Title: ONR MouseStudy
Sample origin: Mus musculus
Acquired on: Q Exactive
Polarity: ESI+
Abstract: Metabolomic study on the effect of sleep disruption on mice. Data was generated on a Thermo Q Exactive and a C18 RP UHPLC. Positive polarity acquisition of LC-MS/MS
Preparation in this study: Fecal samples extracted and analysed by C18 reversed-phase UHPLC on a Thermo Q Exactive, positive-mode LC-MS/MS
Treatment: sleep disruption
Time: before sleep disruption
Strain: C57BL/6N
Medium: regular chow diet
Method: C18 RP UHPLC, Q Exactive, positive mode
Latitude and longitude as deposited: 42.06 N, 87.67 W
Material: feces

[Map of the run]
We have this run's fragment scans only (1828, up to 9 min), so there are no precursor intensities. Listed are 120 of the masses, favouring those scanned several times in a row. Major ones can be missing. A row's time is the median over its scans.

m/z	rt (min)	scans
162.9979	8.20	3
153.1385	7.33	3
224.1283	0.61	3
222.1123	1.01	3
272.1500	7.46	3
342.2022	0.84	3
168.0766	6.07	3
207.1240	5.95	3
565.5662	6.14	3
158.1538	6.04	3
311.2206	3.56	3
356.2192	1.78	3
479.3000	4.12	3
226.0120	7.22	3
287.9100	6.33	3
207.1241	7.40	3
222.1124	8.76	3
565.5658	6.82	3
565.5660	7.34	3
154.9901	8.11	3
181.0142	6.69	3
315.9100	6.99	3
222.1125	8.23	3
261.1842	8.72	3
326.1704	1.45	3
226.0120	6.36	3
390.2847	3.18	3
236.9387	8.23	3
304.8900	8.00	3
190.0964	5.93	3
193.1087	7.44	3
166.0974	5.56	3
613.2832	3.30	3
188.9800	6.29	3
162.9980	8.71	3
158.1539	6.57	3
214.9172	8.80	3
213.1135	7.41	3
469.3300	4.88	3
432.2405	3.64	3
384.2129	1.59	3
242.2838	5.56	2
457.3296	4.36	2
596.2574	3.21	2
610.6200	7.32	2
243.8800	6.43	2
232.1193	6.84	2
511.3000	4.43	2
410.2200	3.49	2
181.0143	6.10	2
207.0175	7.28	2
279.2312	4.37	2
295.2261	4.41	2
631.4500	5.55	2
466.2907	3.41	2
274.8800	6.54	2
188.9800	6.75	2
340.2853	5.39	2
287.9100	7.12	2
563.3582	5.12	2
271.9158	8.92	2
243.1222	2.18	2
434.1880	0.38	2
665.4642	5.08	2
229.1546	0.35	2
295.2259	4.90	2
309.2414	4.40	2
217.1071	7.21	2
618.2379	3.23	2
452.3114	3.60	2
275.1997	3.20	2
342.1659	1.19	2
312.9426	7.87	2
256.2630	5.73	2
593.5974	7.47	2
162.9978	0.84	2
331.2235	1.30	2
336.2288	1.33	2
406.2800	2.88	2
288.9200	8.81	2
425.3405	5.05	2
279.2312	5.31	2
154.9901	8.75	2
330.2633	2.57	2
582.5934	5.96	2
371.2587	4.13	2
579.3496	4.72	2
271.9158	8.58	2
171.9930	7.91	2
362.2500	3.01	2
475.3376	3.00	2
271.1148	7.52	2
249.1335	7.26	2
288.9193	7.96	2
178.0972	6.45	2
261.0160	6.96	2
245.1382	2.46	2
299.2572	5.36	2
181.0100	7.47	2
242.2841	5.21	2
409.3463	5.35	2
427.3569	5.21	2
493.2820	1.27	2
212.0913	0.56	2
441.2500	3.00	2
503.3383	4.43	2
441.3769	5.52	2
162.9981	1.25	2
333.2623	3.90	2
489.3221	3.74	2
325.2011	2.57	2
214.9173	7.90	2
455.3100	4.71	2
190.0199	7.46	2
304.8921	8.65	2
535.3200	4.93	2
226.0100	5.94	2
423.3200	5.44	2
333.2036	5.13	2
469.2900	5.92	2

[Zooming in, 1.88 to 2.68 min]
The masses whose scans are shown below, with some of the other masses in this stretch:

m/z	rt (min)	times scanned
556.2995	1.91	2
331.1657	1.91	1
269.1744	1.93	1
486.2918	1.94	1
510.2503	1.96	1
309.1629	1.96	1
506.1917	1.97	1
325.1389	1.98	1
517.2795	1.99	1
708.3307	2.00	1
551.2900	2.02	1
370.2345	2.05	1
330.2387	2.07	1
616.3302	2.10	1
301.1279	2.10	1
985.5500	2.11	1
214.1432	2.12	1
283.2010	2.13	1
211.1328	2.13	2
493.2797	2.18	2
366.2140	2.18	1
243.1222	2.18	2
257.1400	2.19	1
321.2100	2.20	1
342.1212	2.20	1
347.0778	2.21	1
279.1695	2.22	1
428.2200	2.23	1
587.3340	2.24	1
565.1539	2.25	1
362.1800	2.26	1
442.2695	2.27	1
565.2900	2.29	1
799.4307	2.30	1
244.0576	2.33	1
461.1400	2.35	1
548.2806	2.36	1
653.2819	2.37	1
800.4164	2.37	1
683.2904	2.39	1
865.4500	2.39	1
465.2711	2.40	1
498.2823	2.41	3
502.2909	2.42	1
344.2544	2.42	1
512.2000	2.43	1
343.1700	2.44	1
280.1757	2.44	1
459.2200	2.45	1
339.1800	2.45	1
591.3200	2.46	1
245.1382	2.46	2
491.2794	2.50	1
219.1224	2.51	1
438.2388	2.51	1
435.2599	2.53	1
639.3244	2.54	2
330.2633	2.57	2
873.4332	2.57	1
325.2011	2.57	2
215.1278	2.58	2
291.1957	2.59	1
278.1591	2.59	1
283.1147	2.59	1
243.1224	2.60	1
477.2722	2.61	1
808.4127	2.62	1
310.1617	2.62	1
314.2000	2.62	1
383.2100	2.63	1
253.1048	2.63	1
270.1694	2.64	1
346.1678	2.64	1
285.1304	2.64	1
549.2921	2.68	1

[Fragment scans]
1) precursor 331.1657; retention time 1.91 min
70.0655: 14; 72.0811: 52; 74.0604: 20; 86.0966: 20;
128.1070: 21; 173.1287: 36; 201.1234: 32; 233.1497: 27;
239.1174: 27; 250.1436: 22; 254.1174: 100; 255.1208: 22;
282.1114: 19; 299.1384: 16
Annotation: Ranked ion formulas (unconfirmed): C18H23N2O4+ 0.59. If right, neutral C18H22N2O4, [M+H]+. Assuming C18H23N2O4+: peaks explained: 299.1384 C17H19N2O3+, 282.1114 C17H16NO3+, 254.1174 C16H16NO2+, 250.1436 C14H20NO3+, 239.1174 C15H15N2O+, 201.1234 C9H17N2O3+, 173.1287 C8H17N2O2+, 128.1070 C7H14NO+, 86.0966 C5H12N+, 74.0604 C3H8NO+, 72.0811 C4H10N+, 70.0655 C4H8N+. Losses from the precursor: CH4O to 299.1384.

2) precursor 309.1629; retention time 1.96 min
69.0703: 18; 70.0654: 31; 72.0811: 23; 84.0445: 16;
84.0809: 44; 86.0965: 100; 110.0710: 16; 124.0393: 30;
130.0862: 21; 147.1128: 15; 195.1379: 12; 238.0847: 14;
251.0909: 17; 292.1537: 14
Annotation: Ranked ion formulas (unconfirmed): C16H25N2O2S+ 0.11. Low-mass fragments fit 86.0965 C5H12N+, 84.0809 C5H10N+, 84.0445 C4H6NO+, 72.0811 C4H10N+, 70.0654 C4H8N+, 69.0703 C5H9+.

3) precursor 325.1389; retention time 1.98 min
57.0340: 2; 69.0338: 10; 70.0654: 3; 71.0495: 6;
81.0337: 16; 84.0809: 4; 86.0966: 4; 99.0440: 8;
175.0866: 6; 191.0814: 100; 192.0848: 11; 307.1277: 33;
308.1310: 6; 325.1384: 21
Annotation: [M+H]+ of C15H20N2O6, probably Quinoxalinedione + 2Methyl +, Cc1cc2[nH]c(=O)c(=O)n(CC(O)C(O)C(O)CO)c2cc1C. Class: Diazanaphthalenes.
Ranked candidates for C15H20N2O6 [M+H]+:
  Quinoxalinedione + 2Methyl +, Cc1cc2[nH]c(=O)c(=O)n(CC(O)C(O)C(O)CO)c2cc1C, p=83%
  other, p=17%
Fragment ions:
  m/z 69.0338 C4H5O+
  m/z 71.0495 C4H7O+
  m/z 81.0337 C5H5O+
  m/z 99.0440 C5H7O2+
  m/z 175.0866 C10H11N2O+
  m/z 191.0814 C10H11N2O2+ from *n1c(=O)c(=O)[nH]c2cc(C)c(C)cc21
  m/z 307.1277 C15H19N2O5+ (H2O lost)
  m/z 325.1384 C15H21N2O6+ precursor

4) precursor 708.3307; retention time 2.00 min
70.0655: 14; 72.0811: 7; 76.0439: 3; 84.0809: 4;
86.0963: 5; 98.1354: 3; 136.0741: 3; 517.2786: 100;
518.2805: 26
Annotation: Low-mass fragments fit 72.0811 C4H10N+, 70.0655 C4H8N+.

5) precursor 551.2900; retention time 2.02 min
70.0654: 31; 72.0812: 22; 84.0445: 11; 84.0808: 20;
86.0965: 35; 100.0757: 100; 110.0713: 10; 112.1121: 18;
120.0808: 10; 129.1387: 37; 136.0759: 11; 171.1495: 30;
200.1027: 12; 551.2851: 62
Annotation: Low-mass fragments fit 129.1387 C7H17N2+, 120.0808 C8H10N+, 112.1121 C7H14N+, 86.0965 C5H12N+, 84.0808 C5H10N+, 84.0445 C4H6NO+, 72.0812 C4H10N+, 70.0654 C4H8N+.

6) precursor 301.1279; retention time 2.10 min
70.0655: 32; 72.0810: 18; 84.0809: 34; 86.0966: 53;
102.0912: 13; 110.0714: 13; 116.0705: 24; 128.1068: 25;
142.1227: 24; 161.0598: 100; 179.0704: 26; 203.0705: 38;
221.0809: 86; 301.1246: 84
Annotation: Ranked ion formulas (unconfirmed): C15H17N4O3+ 0.38. Low-mass fragments fit 116.0705 C5H10NO2+, 86.0966 C5H12N+, 84.0809 C5H10N+, 72.0810 C4H10N+, 70.0655 C4H8N+.

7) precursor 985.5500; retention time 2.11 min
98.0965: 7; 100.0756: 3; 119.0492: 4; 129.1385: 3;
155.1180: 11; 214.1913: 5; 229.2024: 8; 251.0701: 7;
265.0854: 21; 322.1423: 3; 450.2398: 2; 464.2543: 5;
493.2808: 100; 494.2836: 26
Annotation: Best ion formula, uncertain: C56H73N8O8+.
Fragment ions:
  m/z 98.0965 C6H12N+
  m/z 155.1180 C8H15N2O+
  m/z 214.1913 C11H24N3O+
  m/z 229.2024 C11H25N4O+
  m/z 251.0701 C16H11O3+

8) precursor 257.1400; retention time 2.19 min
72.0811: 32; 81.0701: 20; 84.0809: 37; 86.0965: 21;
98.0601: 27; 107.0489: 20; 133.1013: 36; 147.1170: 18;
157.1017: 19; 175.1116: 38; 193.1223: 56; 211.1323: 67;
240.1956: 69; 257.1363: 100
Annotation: Low-mass fragments fit 147.1170 C11H15+, 86.0965 C5H12N+, 84.0809 C5H10N+, 81.0701 C6H9+, 72.0811 C4H10N+.

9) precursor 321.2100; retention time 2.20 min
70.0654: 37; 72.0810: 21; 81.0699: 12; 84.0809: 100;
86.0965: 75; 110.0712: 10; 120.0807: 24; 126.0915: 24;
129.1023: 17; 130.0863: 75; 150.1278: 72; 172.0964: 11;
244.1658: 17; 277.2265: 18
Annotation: Low-mass fragments fit 150.1278 C10H16N+, 120.0807 C8H10N+, 86.0965 C5H12N+, 84.0809 C5H10N+, 81.0699 C6H9+, 72.0810 C4H10N+, 70.0654 C4H8N+.

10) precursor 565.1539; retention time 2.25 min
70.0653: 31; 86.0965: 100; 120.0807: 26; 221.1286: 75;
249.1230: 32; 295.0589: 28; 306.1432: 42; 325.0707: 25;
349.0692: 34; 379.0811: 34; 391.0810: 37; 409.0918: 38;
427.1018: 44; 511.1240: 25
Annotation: Losses from the precursor: 3 H2O to 511.1240. Low-mass fragments fit 120.0807 C8H10N+, 86.0965 C5H12N+, 70.0653 C4H8N+.

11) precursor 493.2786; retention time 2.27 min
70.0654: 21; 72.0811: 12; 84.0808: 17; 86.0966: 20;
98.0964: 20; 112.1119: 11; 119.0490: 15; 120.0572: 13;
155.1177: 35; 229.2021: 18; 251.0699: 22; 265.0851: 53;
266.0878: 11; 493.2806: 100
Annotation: [M+H]+ of C28H36N4O4; a weak lead is O=C1C2c3cc(ccc3OC2c2ccc(O)cc2)C2CC(O)=NCCCN1CCCCNCCCN2 or something close to it.
Ranked candidates for C28H36N4O4 [M+H]+:
  O=C1C2c3cc(ccc3OC2c2ccc(O)cc2)C2CC(O)=NCCCN1CCCCNCCCN2, p=35%
  O=C1CC2NCCCNCCCCN(CCCN1)C(=O)C=Cc1ccc(O)c(c1)Oc1ccc2cc1, p=12%
  O=C1CC2NCCCNCCCCN(CCCN1)C(=O)C1c3c(cccc32)OC1c1ccc(O)cc1, p=11%
  O=C1CC2NCCCCNCCCN(CCCN1)C(=O)C1c3cc2ccc3OC1c1ccc(O)cc1, p=6%
  other, p=36%
Fragment ions:
  m/z 70.0654 C4H8N+
  m/z 72.0811 C4H10N+
  m/z 84.0808 C5H10N+
  m/z 86.0966 C5H12N+
  m/z 98.0964 C6H12N+
  m/z 112.1119 C7H14N+
  m/z 119.0490 C8H7O+
  m/z 120.0572 C8H8O+•
  m/z 155.1177 C8H15N2O+
  m/z 229.2021 C11H25N4O+
  m/z 251.0699 C16H11O3+
  m/z 265.0851 C17H13O3+
  m/z 493.2806 C28H37N4O4+ precursor

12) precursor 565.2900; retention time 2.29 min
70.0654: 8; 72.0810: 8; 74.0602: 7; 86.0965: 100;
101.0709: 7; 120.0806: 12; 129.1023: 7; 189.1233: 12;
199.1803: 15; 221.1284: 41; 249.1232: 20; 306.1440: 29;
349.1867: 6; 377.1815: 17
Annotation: Low-mass fragments fit 120.0806 C8H10N+, 101.0709 C4H9N2O+, 86.0965 C5H12N+, 74.0602 C3H8NO+, 72.0810 C4H10N+, 70.0654 C4H8N+.

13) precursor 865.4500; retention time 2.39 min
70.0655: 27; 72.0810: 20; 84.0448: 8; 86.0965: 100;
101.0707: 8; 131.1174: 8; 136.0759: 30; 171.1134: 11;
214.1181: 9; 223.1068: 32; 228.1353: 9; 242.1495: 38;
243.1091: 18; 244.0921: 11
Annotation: Low-mass fragments fit 136.0759 C8H10NO+, 101.0707 C4H9N2O+, 86.0965 C5H12N+, 84.0448 C4H6NO+, 72.0810 C4H10N+, 70.0655 C4H8N+.

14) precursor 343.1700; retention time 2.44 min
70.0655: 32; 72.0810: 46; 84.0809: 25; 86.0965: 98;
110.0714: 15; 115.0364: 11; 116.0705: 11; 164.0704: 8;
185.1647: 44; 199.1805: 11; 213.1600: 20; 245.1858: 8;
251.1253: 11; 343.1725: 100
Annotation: Low-mass fragments fit 116.0705 C5H10NO2+, 86.0965 C5H12N+, 84.0809 C5H10N+, 72.0810 C4H10N+, 70.0655 C4H8N+.

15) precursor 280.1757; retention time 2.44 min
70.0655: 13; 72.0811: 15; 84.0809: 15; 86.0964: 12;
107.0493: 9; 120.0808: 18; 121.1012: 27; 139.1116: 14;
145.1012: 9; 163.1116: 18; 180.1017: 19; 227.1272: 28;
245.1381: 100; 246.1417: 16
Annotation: Likely formula C12H22O6 ([M+NH4]+, ion C12H26NO6+). A better scan would help confirm this.
Fragment ions:
  m/z 107.0493 C7H7O+
  m/z 139.1116 C9H15O+
  m/z 145.1012 C11H13+
  m/z 163.1116 C11H15O+
  m/z 180.1017 C10H14NO2+
  m/z 227.1272 C12H19O4+ (2 H2O + NH3 lost)
  m/z 245.1381 C12H21O5+ (H2O + NH3 lost)

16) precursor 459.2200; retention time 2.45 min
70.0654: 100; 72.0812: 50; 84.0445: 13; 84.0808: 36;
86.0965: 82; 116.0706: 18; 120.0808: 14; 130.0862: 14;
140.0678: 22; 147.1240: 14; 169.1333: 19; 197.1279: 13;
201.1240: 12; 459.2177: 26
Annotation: Low-mass fragments fit 147.1240 C5H15N4O+, 120.0808 C8H10N+, 116.0706 C5H10NO2+, 86.0965 C5H12N+, 84.0808 C5H10N+, 84.0445 C4H6NO+, 72.0812 C4H10N+, 70.0654 C4H8N+.

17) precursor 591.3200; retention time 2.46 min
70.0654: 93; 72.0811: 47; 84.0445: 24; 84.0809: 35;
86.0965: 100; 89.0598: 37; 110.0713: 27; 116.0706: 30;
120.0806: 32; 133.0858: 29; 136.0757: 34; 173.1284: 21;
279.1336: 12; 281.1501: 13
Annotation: Best ion formula, uncertain: C26H47N4O11+. A better scan would help confirm this.
Fragment ions:
  m/z 70.0654 C4H8N+
  m/z 72.0811 C4H10N+
  m/z 84.0445 C4H6NO+
  m/z 84.0809 C5H10N+
  m/z 86.0965 C5H12N+
  m/z 89.0598 C4H9O2+
  m/z 110.0713 C5H8N3+
  m/z 116.0706 C5H10NO2+
  m/z 120.0806 C8H10N+
  m/z 136.0757 C8H10NO+
  m/z 173.1284 C8H17N2O2+
  m/z 279.1336 C14H19N2O4+
  m/z 281.1501 C14H21N2O4+

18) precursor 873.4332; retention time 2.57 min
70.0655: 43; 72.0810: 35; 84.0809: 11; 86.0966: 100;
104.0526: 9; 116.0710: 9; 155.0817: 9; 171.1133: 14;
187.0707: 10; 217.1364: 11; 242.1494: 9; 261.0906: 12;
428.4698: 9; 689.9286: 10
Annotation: Low-mass fragments fit 116.0710 C5H10NO2+, 86.0966 C5H12N+, 84.0809 C5H10N+, 72.0810 C4H10N+, 70.0655 C4H8N+.

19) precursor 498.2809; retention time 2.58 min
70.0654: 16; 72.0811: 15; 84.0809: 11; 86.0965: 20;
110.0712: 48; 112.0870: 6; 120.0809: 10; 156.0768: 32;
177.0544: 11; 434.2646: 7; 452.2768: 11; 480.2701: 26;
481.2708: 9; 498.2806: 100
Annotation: Ranked ion formulas (unconfirmed): C24H40N3O8+ 0.61. If right, neutral C24H39N3O8, [M+H]+. Assuming C24H40N3O8+: peaks explained: 480.2701 C24H38N3O7+, 452.2768 C23H38N3O6+, 434.2646 C23H36N3O5+, 177.0544 C10H9O3+, 156.0768 C6H10N3O2+, 120.0809 C8H10N+, 112.0870 C5H10N3+, 110.0712 C5H8N3+, 86.0965 C5H12N+, 84.0809 C5H10N+, 72.0811 C4H10N+, 70.0654 C4H8N+. Losses from the precursor: H2O to 480.2701, CH2O2 to 452.2768, CH2O2 + H2O to 434.2646.

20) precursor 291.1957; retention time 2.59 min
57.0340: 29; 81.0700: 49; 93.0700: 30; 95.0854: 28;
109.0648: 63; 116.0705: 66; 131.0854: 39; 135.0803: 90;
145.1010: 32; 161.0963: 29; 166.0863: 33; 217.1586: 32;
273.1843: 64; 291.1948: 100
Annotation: Losses from the precursor: H2O to 273.1843. Low-mass fragments fit 145.1010 C11H13+, 131.0854 C10H11+, 95.0854 C7H11+, 93.0700 C7H9+, 81.0700 C6H9+, 57.0340 C3H5O+.

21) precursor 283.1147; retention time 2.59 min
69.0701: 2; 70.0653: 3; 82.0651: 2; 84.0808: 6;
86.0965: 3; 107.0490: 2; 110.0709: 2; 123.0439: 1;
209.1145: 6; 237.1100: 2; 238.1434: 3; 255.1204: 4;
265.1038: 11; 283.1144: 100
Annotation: Ranked ion formulas (unconfirmed): C10H15N6O4+ 0.84. If right, neutral C10H14N6O4, [M+H]+. Assuming C10H15N6O4+: assigned product ions: 265.1038 C10H13N6O3+, 255.1204 C9H15N6O3+, 237.1100 C9H13N6O2+, 209.1145 C8H13N6O+, 110.0709 C5H8N3+, 86.0965 C5H12N+, 84.0808 C5H10N+, 82.0651 C5H8N+, 70.0653 C4H8N+, 69.0701 C5H9+. Losses from the precursor: H2O to 265.1038, CO to 255.1204, CH2O2 to 237.1100, C2H2O3 to 209.1145.

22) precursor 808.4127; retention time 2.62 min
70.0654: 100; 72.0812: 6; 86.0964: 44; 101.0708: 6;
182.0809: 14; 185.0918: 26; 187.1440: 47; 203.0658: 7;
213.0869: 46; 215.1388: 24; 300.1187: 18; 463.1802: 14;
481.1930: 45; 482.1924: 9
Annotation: Likely formula C37H57N7O13 ([M+H]+, ion C37H58N7O13+).
Fragment ions:
  m/z 70.0654 C4H8N+
  m/z 72.0812 C4H10N+
  m/z 86.0964 C5H12N+
  m/z 101.0708 C4H9N2O+
  m/z 182.0809 C9H12NO3+
  m/z 185.0918 C8H13N2O3+
  m/z 187.1440 C9H19N2O2+
  m/z 203.0658 C7H11N2O5+
  m/z 215.1388 C10H19N2O3+
  m/z 482.1924 C25H28N3O7+

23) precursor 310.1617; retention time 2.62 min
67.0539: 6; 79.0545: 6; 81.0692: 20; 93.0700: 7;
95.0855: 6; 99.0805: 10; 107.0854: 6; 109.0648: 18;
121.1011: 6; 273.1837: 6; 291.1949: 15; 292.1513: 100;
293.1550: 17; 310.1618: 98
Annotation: Likely formula C14H25NO5 ([M+Na]+, ion C14H25NNaO5+). Another ion of the same compound would help confirm this.
Fragment ions:
  m/z 67.0539 C5H7+
  m/z 79.0545 C6H7+
  m/z 81.0692 C6H9+
  m/z 93.0700 C7H9+
  m/z 95.0855 C7H11+
  m/z 99.0805 C6H11O+
  m/z 107.0854 C8H11+
  m/z 109.0648 C7H9O+
  m/z 292.1513 C14H23NNaO4+ (H2O lost)
  m/z 310.1618 C14H25NNaO5+ precursor

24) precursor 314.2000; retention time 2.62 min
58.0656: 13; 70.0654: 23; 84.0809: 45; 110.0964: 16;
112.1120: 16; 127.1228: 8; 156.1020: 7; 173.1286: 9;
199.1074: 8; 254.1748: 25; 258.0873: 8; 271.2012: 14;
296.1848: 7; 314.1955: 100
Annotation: Low-mass fragments fit 127.1228 C7H15N2+, 112.1120 C7H14N+, 110.0964 C7H12N+, 84.0809 C5H10N+, 70.0654 C4H8N+, 58.0656 C3H8N+.

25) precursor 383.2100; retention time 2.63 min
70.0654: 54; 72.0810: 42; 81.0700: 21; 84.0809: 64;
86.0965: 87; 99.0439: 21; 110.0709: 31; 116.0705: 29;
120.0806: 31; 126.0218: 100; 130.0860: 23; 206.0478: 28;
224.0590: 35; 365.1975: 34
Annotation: Low-mass fragments fit 120.0806 C8H10N+, 116.0705 C5H10NO2+, 110.0709 C5H8N3+, 86.0965 C5H12N+, 84.0809 C5H10N+, 81.0700 C6H9+, 72.0810 C4H10N+, 70.0654 C4H8N+.

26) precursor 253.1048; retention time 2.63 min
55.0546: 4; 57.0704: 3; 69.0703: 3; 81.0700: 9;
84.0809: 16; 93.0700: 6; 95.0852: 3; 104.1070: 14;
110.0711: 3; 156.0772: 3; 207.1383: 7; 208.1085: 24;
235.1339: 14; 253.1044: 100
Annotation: Low-mass fragments fit 104.1070 C5H14NO+, 95.0852 C7H11+, 93.0700 C7H9+, 84.0809 C5H10N+, 81.0700 C6H9+, 69.0703 C5H9+, 57.0704 C4H9+, 55.0546 C4H7+.

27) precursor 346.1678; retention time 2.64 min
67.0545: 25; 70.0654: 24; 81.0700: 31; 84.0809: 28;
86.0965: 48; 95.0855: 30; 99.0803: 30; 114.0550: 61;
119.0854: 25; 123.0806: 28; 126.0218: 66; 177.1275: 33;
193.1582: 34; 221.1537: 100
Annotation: Composition C16H28NO5S+; not identified further. A better scan would help confirm this.
Fragment ions:
  m/z 67.0545 C5H7+
  m/z 70.0654 C4H8N+
  m/z 81.0700 C6H9+
  m/z 84.0809 C5H10N+
  m/z 86.0965 C5H12N+
  m/z 95.0855 C7H11+
  m/z 99.0803 C6H11O+
  m/z 114.0550 C5H8NO2+
  m/z 119.0854 C9H11+
  m/z 123.0806 C8H11O+
  m/z 126.0218 C2H8NO3S+
  m/z 177.1275 C12H17O+
  m/z 193.1582 C13H21O+
  m/z 221.1537 C14H21O2+

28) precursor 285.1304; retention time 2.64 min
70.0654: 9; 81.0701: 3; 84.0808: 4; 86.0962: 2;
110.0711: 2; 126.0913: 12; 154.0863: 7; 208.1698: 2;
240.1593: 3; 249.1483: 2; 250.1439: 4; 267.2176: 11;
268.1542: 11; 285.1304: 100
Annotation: Low-mass fragments fit 86.0962 C5H12N+, 84.0808 C5H10N+, 81.0701 C6H9+, 70.0654 C4H8N+.

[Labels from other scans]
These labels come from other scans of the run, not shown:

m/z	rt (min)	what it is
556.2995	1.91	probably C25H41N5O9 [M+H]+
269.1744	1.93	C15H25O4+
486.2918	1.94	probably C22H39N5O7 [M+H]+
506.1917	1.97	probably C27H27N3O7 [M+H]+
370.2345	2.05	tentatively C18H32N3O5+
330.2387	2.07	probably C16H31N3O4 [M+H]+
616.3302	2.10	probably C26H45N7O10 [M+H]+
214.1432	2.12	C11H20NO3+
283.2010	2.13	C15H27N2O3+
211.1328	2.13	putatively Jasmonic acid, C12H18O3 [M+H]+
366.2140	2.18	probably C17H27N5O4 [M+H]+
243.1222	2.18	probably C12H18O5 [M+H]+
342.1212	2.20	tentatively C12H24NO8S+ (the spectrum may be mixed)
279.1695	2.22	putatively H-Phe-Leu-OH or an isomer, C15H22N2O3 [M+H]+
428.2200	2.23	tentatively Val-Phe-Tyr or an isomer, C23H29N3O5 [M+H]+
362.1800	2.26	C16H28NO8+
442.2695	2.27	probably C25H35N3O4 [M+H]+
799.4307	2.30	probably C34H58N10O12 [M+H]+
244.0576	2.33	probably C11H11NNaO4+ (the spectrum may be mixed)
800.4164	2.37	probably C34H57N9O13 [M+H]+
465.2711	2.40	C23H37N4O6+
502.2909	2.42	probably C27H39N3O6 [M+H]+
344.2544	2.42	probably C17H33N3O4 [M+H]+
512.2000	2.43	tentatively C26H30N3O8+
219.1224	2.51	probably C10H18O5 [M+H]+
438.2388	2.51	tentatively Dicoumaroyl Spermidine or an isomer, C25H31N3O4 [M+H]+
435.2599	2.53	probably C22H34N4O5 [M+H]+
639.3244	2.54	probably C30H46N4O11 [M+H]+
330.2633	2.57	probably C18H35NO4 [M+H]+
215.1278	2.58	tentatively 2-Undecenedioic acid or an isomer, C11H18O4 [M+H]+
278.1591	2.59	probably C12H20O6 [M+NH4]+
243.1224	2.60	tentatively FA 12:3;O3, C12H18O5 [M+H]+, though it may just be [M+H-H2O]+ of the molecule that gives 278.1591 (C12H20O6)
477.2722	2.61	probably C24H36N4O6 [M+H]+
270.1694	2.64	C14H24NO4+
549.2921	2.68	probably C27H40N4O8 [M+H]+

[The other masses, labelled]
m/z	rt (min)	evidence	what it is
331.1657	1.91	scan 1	unknown
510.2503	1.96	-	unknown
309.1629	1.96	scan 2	unknown
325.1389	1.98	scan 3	likely Quinoxalinedione + 2Methyl +, C15H20N2O6 [M+H]+
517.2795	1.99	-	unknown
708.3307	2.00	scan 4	unknown
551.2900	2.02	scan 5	unknown
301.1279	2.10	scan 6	unknown
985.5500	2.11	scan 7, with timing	probably [2M+H]+ of the molecule that gives 493.2797 (C28H36N4O4)
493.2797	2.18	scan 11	tentatively O=C1C2c3cc(ccc3OC2c2ccc(O)cc2)C2CC(O)=NCCCN1CCCCNCCCN2 or an isomer, C28H36N4O4 [M+H]+
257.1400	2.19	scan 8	unknown
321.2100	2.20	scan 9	unknown
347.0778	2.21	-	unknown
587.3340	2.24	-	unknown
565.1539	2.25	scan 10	unknown
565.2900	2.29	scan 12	unknown
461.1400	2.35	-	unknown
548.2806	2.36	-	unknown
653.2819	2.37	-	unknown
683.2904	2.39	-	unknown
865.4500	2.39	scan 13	unknown
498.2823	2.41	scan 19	unknown
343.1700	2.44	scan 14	unknown
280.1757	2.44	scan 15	probably C12H22O6 [M+NH4]+
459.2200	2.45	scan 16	unknown
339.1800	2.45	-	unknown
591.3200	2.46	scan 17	tentatively C26H47N4O11+
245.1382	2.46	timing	probably [M+H-H2O]+ of the molecule that gives 280.1757 (C12H22O6)
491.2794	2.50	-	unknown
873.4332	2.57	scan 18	unknown
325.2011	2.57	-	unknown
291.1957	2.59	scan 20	unknown
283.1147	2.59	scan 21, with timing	probably [M+Na]+ of the molecule that gives 278.1591 (C12H20O6)
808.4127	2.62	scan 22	probably C37H57N7O13 [M+H]+
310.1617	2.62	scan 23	probably C14H25NO5 [M+Na]+
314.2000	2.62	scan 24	unknown
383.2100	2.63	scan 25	unknown
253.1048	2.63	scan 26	unknown
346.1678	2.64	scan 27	probably C16H28NO5S+
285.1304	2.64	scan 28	unknown

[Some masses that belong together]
- At 2.18 min, 2 masses probably come from one molecule, tentatively O=C1C2c3cc(ccc3OC2c2ccc(O)cc2)C2CC(O)=NCCCN1CCCCNCCCN2 or an isomer (C28H36N4O4): 493.2797 [M+H]+ and 985.5500 [2M+H]+.
- At 2.44 min, 2 masses probably come from one molecule, C12H22O6: 280.1757 [M+NH4]+ and 245.1382 [M+H-H2O]+.
- At 2.59 min, 2 masses probably come from one molecule, C12H20O6: 278.1591 [M+NH4]+ and 283.1147 [M+Na]+.